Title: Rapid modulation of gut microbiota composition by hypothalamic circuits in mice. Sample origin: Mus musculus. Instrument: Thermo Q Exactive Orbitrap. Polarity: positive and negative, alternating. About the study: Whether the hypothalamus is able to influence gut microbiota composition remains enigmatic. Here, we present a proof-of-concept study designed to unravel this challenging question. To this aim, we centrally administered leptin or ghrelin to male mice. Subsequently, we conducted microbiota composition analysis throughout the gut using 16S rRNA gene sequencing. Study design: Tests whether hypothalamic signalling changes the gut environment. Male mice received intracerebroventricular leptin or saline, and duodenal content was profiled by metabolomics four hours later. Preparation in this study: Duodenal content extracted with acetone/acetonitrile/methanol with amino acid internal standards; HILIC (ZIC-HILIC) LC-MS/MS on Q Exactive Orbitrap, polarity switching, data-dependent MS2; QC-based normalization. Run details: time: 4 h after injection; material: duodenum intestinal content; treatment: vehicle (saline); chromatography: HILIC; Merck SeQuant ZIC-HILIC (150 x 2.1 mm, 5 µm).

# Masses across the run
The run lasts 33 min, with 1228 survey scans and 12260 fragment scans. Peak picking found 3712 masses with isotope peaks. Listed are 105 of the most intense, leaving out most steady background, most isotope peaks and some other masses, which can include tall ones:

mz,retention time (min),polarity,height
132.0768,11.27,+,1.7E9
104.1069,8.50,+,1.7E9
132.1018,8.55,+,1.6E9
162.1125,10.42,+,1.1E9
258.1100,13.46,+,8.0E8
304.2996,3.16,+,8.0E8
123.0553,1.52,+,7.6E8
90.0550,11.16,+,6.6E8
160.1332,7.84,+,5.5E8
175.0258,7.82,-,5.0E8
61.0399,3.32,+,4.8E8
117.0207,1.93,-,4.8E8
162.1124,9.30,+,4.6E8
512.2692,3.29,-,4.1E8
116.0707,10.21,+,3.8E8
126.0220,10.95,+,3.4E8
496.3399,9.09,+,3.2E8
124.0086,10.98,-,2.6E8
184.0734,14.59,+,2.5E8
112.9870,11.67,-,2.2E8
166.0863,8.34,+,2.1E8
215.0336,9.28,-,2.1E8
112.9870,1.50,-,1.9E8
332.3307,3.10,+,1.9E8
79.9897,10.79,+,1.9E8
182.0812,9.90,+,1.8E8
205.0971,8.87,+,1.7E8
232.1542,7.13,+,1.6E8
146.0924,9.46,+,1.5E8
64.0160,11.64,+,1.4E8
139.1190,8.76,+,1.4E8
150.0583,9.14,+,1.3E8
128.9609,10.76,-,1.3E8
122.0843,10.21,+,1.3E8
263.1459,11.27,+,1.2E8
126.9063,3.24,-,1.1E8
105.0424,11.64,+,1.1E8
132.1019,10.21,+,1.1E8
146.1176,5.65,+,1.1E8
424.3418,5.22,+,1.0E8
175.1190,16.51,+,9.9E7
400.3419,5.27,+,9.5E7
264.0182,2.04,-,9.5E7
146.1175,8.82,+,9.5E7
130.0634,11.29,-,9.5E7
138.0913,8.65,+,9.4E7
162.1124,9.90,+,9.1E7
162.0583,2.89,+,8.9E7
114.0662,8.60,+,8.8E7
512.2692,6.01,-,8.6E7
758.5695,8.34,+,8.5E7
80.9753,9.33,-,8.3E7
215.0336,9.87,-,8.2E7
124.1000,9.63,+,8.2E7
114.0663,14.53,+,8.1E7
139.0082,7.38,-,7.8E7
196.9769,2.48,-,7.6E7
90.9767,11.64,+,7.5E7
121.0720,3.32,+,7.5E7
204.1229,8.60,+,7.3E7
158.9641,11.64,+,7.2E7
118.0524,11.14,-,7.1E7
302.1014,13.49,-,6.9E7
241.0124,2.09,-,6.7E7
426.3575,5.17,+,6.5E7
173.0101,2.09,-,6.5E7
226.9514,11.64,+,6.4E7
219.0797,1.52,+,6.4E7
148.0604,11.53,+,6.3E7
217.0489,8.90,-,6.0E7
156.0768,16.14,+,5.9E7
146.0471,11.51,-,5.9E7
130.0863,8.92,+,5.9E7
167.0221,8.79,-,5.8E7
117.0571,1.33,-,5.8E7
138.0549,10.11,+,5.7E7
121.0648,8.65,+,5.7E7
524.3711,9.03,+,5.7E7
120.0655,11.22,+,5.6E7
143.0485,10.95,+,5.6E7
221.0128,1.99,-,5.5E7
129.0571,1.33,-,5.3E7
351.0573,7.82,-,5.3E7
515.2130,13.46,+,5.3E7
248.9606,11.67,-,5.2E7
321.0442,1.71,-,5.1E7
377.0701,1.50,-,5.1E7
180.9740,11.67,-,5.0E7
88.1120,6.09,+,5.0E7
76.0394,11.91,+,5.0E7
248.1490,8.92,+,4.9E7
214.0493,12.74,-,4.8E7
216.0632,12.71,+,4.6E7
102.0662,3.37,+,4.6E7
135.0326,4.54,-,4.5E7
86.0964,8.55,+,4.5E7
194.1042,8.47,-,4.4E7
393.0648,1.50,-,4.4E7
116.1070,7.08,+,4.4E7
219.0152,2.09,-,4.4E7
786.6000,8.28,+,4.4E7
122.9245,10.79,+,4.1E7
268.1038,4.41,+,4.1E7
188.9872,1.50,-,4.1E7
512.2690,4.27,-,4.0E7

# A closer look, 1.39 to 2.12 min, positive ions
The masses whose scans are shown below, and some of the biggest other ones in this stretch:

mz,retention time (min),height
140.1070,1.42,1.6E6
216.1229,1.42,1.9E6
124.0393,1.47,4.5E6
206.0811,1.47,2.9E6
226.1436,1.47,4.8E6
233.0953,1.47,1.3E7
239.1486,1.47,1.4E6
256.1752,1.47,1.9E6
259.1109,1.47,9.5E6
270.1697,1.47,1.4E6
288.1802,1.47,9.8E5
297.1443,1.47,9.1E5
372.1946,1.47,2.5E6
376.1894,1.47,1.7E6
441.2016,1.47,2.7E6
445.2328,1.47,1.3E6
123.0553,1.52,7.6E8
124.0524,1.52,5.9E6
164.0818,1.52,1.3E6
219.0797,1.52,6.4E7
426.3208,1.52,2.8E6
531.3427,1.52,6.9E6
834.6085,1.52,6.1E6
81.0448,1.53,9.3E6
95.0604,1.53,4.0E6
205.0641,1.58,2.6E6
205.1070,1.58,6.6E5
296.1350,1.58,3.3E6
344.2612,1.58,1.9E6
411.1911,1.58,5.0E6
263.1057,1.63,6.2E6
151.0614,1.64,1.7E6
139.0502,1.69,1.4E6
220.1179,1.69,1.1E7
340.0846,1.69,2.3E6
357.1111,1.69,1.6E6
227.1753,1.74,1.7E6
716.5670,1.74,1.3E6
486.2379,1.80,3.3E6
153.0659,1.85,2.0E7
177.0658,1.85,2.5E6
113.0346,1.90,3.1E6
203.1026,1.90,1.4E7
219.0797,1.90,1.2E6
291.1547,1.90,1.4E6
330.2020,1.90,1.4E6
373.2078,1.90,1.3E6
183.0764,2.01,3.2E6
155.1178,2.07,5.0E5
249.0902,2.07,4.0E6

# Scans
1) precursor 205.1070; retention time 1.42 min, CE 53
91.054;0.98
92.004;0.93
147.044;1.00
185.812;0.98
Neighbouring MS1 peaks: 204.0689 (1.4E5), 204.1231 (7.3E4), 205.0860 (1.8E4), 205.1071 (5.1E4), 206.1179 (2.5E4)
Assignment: Composition C9H17O5+; not identified further. This scan alone may not settle the call. Some main peaks are unassigned, so the spectrum may be mixed.

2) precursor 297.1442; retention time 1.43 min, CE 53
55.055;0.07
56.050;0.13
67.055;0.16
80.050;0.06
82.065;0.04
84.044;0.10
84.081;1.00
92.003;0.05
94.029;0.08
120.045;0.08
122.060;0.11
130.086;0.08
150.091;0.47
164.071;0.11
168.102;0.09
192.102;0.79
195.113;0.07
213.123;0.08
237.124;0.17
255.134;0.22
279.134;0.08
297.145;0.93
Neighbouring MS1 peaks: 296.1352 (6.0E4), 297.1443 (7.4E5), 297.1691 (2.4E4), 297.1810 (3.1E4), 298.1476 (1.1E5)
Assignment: Ion C14H21N2O5+, likely [M+H]+ of C14H20N2O5; structure open. Class: Carboxylic acids and derivatives.
Fragment ions: 297.145 = precursor | 279.134 = C14H19N2O4+ | 255.134 = C12H19N2O4+ | 237.124 = C12H17N2O3+ | 213.123 = C10H17N2O3+ | 195.113 = C10H15N2O2+ | 192.102 = C11H14NO2+ | 168.102 = C9H14NO2+ | 164.071 = C9H10NO2+ | 150.091 = C9H12NO+ | 130.086 = C6H12NO2+ | 122.060 = C7H8NO+ | 120.045 = C7H6NO+ | 94.029 = C5H4NO+ | 84.081 = C5H10N+ | 84.044 = C4H6NO+ | 82.065 = C5H8N+ | 80.050 = C5H6N+ | 67.055 = C5H7+ | 56.050 = C3H6N+ | 55.055 = C4H7+

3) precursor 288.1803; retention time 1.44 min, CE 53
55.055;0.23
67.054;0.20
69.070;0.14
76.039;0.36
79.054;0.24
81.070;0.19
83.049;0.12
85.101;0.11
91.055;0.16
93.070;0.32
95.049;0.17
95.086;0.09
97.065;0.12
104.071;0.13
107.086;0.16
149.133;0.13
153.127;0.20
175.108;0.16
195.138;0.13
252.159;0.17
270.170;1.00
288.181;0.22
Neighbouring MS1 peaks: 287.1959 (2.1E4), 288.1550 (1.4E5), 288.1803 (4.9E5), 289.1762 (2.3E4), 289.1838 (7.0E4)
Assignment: Ion C14H26NO5+, likely [M+H]+ of C14H25NO5; structure open. Class: Carboxylic acids and derivatives.
Fragment ions: 288.181 = precursor | 270.170 = C14H24NO4+ | 252.159 = C14H22NO3+ | 195.138 = C12H19O2+ | 153.127 = C10H17O+ | 149.133 = C11H17+ | 107.086 = C8H11+ | 104.071 = C4H10NO2+ | 97.065 = C6H9O+ | 95.086 = C7H11+ | 95.049 = C6H7O+ | 93.070 = C7H9+ | 91.055 = C7H7+ | 85.101 = C6H13+ | 83.049 = C5H7O+ | 81.070 = C6H9+ | 79.054 = C6H7+ | 76.039 = C2H6NO2+ | 69.070 = C5H9+ | 67.054 = C5H7+ | 55.055 = C4H7+

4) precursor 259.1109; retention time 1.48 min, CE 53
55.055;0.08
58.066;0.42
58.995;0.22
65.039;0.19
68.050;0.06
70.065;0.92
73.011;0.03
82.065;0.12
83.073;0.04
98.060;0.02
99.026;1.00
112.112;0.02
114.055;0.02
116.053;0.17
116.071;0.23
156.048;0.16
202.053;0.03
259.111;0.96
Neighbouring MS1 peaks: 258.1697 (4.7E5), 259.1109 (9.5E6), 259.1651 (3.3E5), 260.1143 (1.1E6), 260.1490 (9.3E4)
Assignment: Ion C11H19N2O3S+, likely [M+H]+ of C11H18N2O3S; structure open. Class: Carboxylic acids and derivatives.
Fragment ions: 259.111 = precursor | 156.048 = C7H10NOS+ | 116.071 = C5H10NO2+ | 116.053 = C5H10NS+ | 99.026 = C5H7S+ | 82.065 = C5H8N+ | 70.065 = C4H8N+ | 68.050 = C4H6N+ | 65.039 = C5H5+ | 58.995 = C2H3S+ | 58.066 = C3H8N+ | 55.055 = C4H7+
Chance of each structure for C11H18N2O3S [M+H]+: CC1(C)NC(C(=O)N2CCCC2C(=O)O)CS1 (in silico): 0.19 | not listed: 0.81

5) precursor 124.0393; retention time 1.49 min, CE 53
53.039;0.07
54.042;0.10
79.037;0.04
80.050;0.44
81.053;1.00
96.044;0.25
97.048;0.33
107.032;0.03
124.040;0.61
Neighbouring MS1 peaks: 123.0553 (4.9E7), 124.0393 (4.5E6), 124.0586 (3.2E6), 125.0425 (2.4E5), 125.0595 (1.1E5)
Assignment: Composition C6H6NO2+; not identified further. May be an in-source fragment.

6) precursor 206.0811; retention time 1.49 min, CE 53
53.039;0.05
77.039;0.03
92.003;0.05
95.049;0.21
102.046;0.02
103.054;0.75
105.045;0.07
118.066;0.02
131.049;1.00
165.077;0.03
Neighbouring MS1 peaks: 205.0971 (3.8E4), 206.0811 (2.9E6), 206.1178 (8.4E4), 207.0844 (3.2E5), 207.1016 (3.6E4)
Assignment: Tentative composition C11H12NO3+. The call may need more than this one scan.
Fragment ions: 131.049 = C9H7O+ | 103.054 = C8H7+ | 95.049 = C6H7O+ | 53.039 = C4H5+

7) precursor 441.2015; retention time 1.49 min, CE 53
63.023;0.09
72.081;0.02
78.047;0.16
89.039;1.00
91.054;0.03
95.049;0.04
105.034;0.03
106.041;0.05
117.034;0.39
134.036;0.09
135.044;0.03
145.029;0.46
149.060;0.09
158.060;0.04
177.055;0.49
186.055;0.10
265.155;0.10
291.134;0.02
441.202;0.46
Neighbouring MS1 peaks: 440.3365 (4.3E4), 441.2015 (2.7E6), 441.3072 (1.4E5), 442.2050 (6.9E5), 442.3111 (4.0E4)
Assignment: Likely Diferuloyl putrescine, COc1cc(C=CC(=O)NCCCCNC(=O)C=Cc2ccc(O)c(OC)c2)ccc1O (C24H28N2O6, [M+H]+). Class: Cinnamic acids and derivatives.
Fragment ions: 441.202 = precursor | 265.155 = C14H21N2O3+ | 186.055 = C11H8NO2+ | 177.055 = C10H9O3+ feruloyl acylium | 149.060 = C9H9O2+ | 145.029 = C9H5O2+ | 117.034 = C8H5O+ | 89.039 = C7H5+ | 78.047 = C6H6+• | 63.023 = C5H3+
Chance of each structure for C24H28N2O6 [M+H]+: Diferuloyl putrescine, COc1cc(C=CC(=O)NCCCCNC(=O)C=Cc2ccc(O)c(OC)c2)ccc1O: 0.73 | COc1ccc(C=CC(=O)NCCCCNC(=O)C=Cc2ccc(O)c(OC)c2)cc1O (in silico): 0.03 | not listed: 0.24

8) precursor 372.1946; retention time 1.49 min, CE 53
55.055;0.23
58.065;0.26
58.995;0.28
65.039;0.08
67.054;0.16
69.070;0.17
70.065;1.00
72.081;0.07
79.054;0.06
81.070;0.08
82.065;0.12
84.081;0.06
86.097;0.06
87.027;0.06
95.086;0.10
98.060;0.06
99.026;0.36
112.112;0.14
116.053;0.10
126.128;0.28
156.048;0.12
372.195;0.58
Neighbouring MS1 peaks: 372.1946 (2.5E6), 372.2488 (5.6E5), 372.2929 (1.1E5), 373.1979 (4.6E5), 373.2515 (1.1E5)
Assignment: Candidate ion formulas, none certain: C17H30N3O4S+, score 0.52. Top candidate: [M+H]+ of C17H29N3O4S. Assuming C17H30N3O4S+: assigned product ions: 156.048 C7H10NOS+, 126.128 C8H16N+, 116.053 C5H10NS+, 112.112 C7H14N+, 99.026 C5H7S+, 98.060 C5H8NO+, 95.086 C7H11+, 87.027 C4H7S+, 86.097 C5H12N+, 84.081 C5H10N+, 82.065 C5H8N+, 81.070 C6H9+, 79.054 C6H7+, 72.081 C4H10N+, 70.065 C4H8N+, 69.070 C5H9+, 67.054 C5H7+, 65.039 C5H5+, 58.995 C2H3S+, 58.065 C3H8N+, 55.055 C4H7+. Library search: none.

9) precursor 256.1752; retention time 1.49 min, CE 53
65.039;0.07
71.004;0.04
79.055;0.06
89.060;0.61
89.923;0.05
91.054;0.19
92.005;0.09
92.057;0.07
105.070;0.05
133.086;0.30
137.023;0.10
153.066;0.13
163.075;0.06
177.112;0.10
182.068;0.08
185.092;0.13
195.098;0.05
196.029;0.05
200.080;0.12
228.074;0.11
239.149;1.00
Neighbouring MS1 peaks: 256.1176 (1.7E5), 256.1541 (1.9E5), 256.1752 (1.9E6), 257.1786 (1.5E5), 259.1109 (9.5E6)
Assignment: Tentative composition C10H26NO6+. This ion alone may not settle the call.
Fragment ions: 239.149 = C10H23O6+ | 177.112 = C8H17O4+ | 133.086 = C6H13O3+ | 105.070 = C8H9+ | 91.054 = C7H7+ | 89.060 = C4H9O2+ | 79.055 = C6H7+ | 65.039 = C5H5+

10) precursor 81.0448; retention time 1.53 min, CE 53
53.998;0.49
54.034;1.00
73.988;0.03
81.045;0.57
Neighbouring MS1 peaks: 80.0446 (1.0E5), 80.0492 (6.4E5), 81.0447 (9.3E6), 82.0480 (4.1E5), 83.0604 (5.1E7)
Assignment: Ion C4H5N2+, likely [M+H]+ of C4H4N2; structure open.
Fragment ions: 81.045 = precursor | 54.034 = C3H4N+
Chance of each structure for C4H4N2 [M+H]+: Pyrimidine, c1cncnc1: 0.37 | Pyrazine, c1cnccn1: 0.17 | Pyridazine, c1ccnnc1: 0.08 | not listed: 0.38

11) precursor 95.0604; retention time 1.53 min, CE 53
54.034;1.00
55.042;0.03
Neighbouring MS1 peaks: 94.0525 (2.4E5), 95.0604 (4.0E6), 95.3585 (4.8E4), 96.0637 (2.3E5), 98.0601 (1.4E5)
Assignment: Composition C5H7N2+; not identified further.
Fragment ions: 54.034 = C3H4N+

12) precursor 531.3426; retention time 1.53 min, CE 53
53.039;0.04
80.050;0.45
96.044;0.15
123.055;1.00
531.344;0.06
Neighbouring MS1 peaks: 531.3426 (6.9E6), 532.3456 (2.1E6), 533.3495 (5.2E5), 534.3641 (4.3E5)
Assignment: Candidate ion formulas, none certain: C30H47N2O6+, score 0.88. Assuming C30H47N2O6+: assigned product ions: 123.055 C6H7N2O+, 96.044 C5H6NO+, 80.050 C5H6N+. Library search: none.

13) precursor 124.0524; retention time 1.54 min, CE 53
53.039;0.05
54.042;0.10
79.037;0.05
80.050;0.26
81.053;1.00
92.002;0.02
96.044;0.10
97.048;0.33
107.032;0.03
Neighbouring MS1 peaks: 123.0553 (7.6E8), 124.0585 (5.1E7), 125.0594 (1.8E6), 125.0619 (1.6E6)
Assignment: By mass alone: 96.044 C5H6NO+, 80.050 C5H6N+, 53.039 C4H5+. Formula: undetermined. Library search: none. The spectrum may be mixed.

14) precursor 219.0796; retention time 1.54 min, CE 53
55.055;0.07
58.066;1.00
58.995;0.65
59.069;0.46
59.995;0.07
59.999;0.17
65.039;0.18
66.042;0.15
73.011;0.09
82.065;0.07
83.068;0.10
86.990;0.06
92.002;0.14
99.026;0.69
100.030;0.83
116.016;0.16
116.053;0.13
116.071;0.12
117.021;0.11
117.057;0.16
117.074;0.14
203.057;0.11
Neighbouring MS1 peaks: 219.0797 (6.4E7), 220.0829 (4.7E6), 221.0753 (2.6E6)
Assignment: Ion C8H15N2O3S+, likely [M+H]+ of C8H14N2O3S; structure open. Class: Carboxylic acids and derivatives.
Fragment ions: 117.074 = C6H13S+ | 117.057 = C8H7N+• | 116.071 = C5H10NO2+ | 116.053 = C5H10NS+ | 116.016 = C4H6NOS+ | 99.026 = C5H7S+ | 86.990 = C3H3OS+ | 82.065 = C5H8N+ | 73.011 = C3H5S+ | 65.039 = C5H5+ | 58.995 = C2H3S+ | 58.066 = C3H8N+ | 55.055 = C4H7+
Chance of each structure for C8H14N2O3S [M+H]+: CC1(C)NC(C(=O)NCC(=O)O)CS1 (in silico): 0.12 | CCC1NC(C(=O)NCC(=O)O)CS1 (in silico): 0.05 | not listed: 0.83

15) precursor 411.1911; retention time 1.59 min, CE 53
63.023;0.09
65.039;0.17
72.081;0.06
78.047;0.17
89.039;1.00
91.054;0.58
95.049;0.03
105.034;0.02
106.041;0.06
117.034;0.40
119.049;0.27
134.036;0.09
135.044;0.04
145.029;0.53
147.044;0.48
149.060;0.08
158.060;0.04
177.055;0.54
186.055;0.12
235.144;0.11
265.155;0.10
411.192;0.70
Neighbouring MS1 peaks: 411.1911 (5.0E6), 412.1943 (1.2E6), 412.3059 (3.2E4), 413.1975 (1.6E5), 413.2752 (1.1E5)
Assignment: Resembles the [M+H]+ spectrum of Feruloylputrescine (COc1cc(C=CC(=O)NCCCCN)ccc1O, m/z 265.1547); the precursor differs by +C9H6O2. So [M+H]+ of C23H26N2O5. The scaffold is a hypothesis.
Fragment ions: 411.192 = precursor | 265.155 = C14H21N2O3+ | 235.144 = C13H19N2O2+ | 177.055 = C10H9O3+ | 149.060 = C9H9O2+ | 145.029 = C9H5O2+ | 135.044 = C8H7O2+ | 117.034 = C8H5O+ | 105.034 = C7H5O+ | 95.049 = C6H7O+ | 91.054 = C7H7+ | 89.039 = C7H5+ | 78.047 = C6H6+• | 72.081 = C4H10N+ | 65.039 = C5H5+ | 63.023 = C5H3+

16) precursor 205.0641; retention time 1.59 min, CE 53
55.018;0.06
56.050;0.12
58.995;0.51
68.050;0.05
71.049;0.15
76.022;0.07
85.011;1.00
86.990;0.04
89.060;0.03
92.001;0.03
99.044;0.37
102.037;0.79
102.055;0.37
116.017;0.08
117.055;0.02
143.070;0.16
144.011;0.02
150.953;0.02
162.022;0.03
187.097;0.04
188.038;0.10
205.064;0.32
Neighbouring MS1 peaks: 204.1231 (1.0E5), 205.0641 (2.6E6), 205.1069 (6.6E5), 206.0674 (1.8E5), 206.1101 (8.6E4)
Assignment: Ion C7H13N2O3S+, likely [M+H]+ of C7H12N2O3S; structure open. Class: Carboxylic acids and derivatives.
Fragment ions: 205.064 = precursor | 188.038 = C7H10NO3S+ | 143.070 = C7H11O3+ | 116.017 = C4H6NOS+ | 102.055 = C4H8NO2+ | 102.037 = C4H8NS+ | 99.044 = C5H7O2+ | 85.011 = C4H5S+ | 76.022 = C2H6NS+ | 71.049 = C4H7O+ | 68.050 = C4H6N+ | 58.995 = C2H3S+ | 56.050 = C3H6N+ | 55.018 = C3H3O+
Chance of each structure for C7H12N2O3S [M+H]+: 2-[(2-methyl-1,3-thiazolidine-4-carbonyl)amino]acetic acid, CC1NC(C(=O)NCC(=O)O)CS1: 0.24 | C=CSCC(N)C(=O)NCC(=O)O (in silico): 0.04 | not listed: 0.72

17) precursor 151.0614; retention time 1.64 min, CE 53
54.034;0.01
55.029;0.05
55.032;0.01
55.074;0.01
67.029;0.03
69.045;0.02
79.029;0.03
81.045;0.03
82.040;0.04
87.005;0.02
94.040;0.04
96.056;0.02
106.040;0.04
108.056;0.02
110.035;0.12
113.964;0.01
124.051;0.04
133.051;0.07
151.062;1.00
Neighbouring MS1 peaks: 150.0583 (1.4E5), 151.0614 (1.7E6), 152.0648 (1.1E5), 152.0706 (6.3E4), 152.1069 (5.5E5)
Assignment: Composition C6H7N4O+; not identified further. Class: Imidazopyrimidines.
Fragment ions: 151.062 = precursor | 133.051 = C6H5N4+ | 124.051 = C5H6N3O+ | 110.035 = C4H4N3O+ | 108.056 = C5H6N3+ | 106.040 = C5H4N3+ | 96.056 = C4H6N3+ | 94.040 = C4H4N3+ | 82.040 = C3H4N3+ | 81.045 = C4H5N2+ | 79.029 = C4H3N2+ | 69.045 = C3H5N2+ | 67.029 = C3H3N2+ | 55.029 = C2H3N2+ | 54.034 = C3H4N+

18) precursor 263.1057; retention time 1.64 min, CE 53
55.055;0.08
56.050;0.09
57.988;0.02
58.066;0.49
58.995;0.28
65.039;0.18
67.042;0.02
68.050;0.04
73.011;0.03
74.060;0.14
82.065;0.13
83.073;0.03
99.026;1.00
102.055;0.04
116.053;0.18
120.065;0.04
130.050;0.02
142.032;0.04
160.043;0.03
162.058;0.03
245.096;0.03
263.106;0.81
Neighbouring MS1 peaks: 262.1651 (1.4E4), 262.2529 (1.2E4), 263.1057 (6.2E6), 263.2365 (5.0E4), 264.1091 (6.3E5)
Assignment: Ion C10H19N2O4S+, likely [M+H]+ of C10H18N2O4S; structure open. Class: Carboxylic acids and derivatives.
Fragment ions: 263.106 = precursor | 142.032 = C6H8NOS+ | 120.065 = C4H10NO3+ | 116.053 = C5H10NS+ | 102.055 = C4H8NO2+ | 99.026 = C5H7S+ | 82.065 = C5H8N+ | 74.060 = C3H8NO+ | 65.039 = C5H5+ | 58.995 = C2H3S+ | 58.066 = C3H8N+ | 56.050 = C3H6N+ | 55.055 = C4H7+
Chance of each structure for C10H18N2O4S [M+H]+: CC(O)C(NC(=O)C1CSC(C)(C)N1)C(=O)O (in silico): 0.15 | not listed: 0.85

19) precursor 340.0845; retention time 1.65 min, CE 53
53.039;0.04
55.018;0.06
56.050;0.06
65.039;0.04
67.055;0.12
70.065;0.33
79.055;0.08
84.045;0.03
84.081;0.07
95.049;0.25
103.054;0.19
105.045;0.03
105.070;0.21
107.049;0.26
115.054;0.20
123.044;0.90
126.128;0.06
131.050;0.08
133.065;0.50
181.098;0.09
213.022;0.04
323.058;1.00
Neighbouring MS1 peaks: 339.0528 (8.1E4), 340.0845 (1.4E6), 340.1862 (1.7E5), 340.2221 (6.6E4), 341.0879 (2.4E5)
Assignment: Composition C15H18NO6S+; not identified further.
Fragment ions: 323.058 = C15H15O6S+ | 213.022 = C9H9O4S+ | 133.065 = C9H9O+ | 131.050 = C9H7O+ | 123.044 = C7H7O2+ | 115.054 = C9H7+ | 107.049 = C7H7O+ | 105.070 = C8H9+ | 103.054 = C8H7+ | 95.049 = C6H7O+ | 79.055 = C6H7+ | 67.055 = C5H7+ | 65.039 = C5H5+ | 55.018 = C3H3O+

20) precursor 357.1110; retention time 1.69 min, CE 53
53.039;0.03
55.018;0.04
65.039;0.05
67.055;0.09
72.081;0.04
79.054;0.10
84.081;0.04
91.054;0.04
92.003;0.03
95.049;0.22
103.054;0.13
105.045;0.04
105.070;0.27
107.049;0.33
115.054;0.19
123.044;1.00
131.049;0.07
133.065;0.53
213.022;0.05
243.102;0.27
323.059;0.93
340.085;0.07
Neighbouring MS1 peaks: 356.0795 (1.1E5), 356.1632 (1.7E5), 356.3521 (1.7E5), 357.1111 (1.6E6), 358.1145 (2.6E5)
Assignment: Composition C15H21N2O6S+; not identified further. This ion alone may not settle the call.
Fragment ions: 340.085 = C15H18NO6S+ | 213.022 = C9H9O4S+ | 133.065 = C9H9O+ | 131.049 = C9H7O+ | 123.044 = C7H7O2+ | 115.054 = C9H7+ | 107.049 = C7H7O+ | 105.070 = C8H9+ | 105.045 = C6H5N2+ | 103.054 = C8H7+ | 95.049 = C6H7O+ | 84.081 = C5H10N+ | 79.054 = C6H7+ | 67.055 = C5H7+ | 65.039 = C5H5+

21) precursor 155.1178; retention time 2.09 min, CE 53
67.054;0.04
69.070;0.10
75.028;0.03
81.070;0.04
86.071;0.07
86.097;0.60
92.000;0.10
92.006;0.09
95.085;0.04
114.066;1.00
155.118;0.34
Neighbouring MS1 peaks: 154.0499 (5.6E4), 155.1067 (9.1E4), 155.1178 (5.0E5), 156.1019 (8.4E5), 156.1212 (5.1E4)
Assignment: Composition C8H15N2O+; not identified further. This ion alone may not settle the call. Some main peaks are unassigned, so the spectrum may be mixed.

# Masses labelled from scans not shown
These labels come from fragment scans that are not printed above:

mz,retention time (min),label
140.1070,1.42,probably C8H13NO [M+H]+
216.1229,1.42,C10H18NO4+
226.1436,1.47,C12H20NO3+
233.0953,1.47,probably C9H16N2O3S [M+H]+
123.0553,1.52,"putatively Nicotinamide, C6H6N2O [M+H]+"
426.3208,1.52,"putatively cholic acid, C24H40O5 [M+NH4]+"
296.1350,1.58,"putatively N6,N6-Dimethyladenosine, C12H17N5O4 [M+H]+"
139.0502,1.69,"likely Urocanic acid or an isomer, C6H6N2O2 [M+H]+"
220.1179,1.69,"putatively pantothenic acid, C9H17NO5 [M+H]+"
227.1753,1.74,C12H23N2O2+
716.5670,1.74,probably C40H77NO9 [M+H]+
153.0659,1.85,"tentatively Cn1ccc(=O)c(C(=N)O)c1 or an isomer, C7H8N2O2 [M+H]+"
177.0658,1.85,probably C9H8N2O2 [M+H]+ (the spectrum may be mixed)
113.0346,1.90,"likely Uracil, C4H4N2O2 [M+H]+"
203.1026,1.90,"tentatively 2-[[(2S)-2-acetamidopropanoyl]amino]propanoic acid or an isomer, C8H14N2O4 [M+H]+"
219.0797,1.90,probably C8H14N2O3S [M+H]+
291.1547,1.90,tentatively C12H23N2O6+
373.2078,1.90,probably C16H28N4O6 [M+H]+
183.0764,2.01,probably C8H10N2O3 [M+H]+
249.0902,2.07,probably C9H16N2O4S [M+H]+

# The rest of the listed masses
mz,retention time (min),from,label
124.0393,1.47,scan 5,probably C6H6NO2+
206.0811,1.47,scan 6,tentatively C11H12NO3+
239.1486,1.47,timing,probably an in-source fragment of the molecule that gives 256.1752 (tentatively C10H26NO6+)
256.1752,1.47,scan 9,tentatively C10H26NO6+
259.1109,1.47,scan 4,probably C11H18N2O3S [M+H]+
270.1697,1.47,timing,probably [M+H-H2O]+ of the molecule that gives 288.1802 (C14H25NO5)
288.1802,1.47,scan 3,probably C14H25NO5 [M+H]+
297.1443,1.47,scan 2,probably C14H20N2O5 [M+H]+
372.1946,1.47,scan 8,unassigned
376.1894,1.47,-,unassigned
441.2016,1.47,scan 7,"likely Diferuloyl putrescine, C24H28N2O6 [M+H]+"
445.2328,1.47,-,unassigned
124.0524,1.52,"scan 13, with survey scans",probably an isotope peak of 123.0553
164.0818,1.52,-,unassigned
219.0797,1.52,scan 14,probably C8H14N2O3S [M+H]+
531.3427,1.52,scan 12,unassigned
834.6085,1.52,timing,probably [2M+NH4]+ of the molecule that gives 426.3208 (putatively cholic acid)
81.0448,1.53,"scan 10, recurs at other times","probably C4H4N2 [M+H]+ (perhaps background, or a peak's tail)"
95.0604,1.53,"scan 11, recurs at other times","C5H7N2+ (perhaps background, or a peak's tail)"
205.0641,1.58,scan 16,probably C7H12N2O3S [M+H]+
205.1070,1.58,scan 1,probably C9H17O5+ (the spectrum may be mixed)
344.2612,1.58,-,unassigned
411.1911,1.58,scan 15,probably C23H26N2O5 [M+H]+
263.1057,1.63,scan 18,probably C10H18N2O4S [M+H]+
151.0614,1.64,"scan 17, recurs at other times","C6H7N4O+ (perhaps background, or a peak's tail)"
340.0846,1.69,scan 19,C15H18NO6S+
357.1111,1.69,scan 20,probably C15H21N2O6S+
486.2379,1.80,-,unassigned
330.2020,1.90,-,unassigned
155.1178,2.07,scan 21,probably C8H15N2O+ (the spectrum may be mixed)

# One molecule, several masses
- At 1.47 min, 2 masses probably come from one molecule, C14H25NO5: 288.1802 [M+H]+ and 270.1697 [M+H-H2O]+.
- At 1.52 min, 2 masses probably come from one molecule, putatively cholic acid (C24H40O5): 426.3208 [M+NH4]+ and 834.6085 [2M+NH4]+.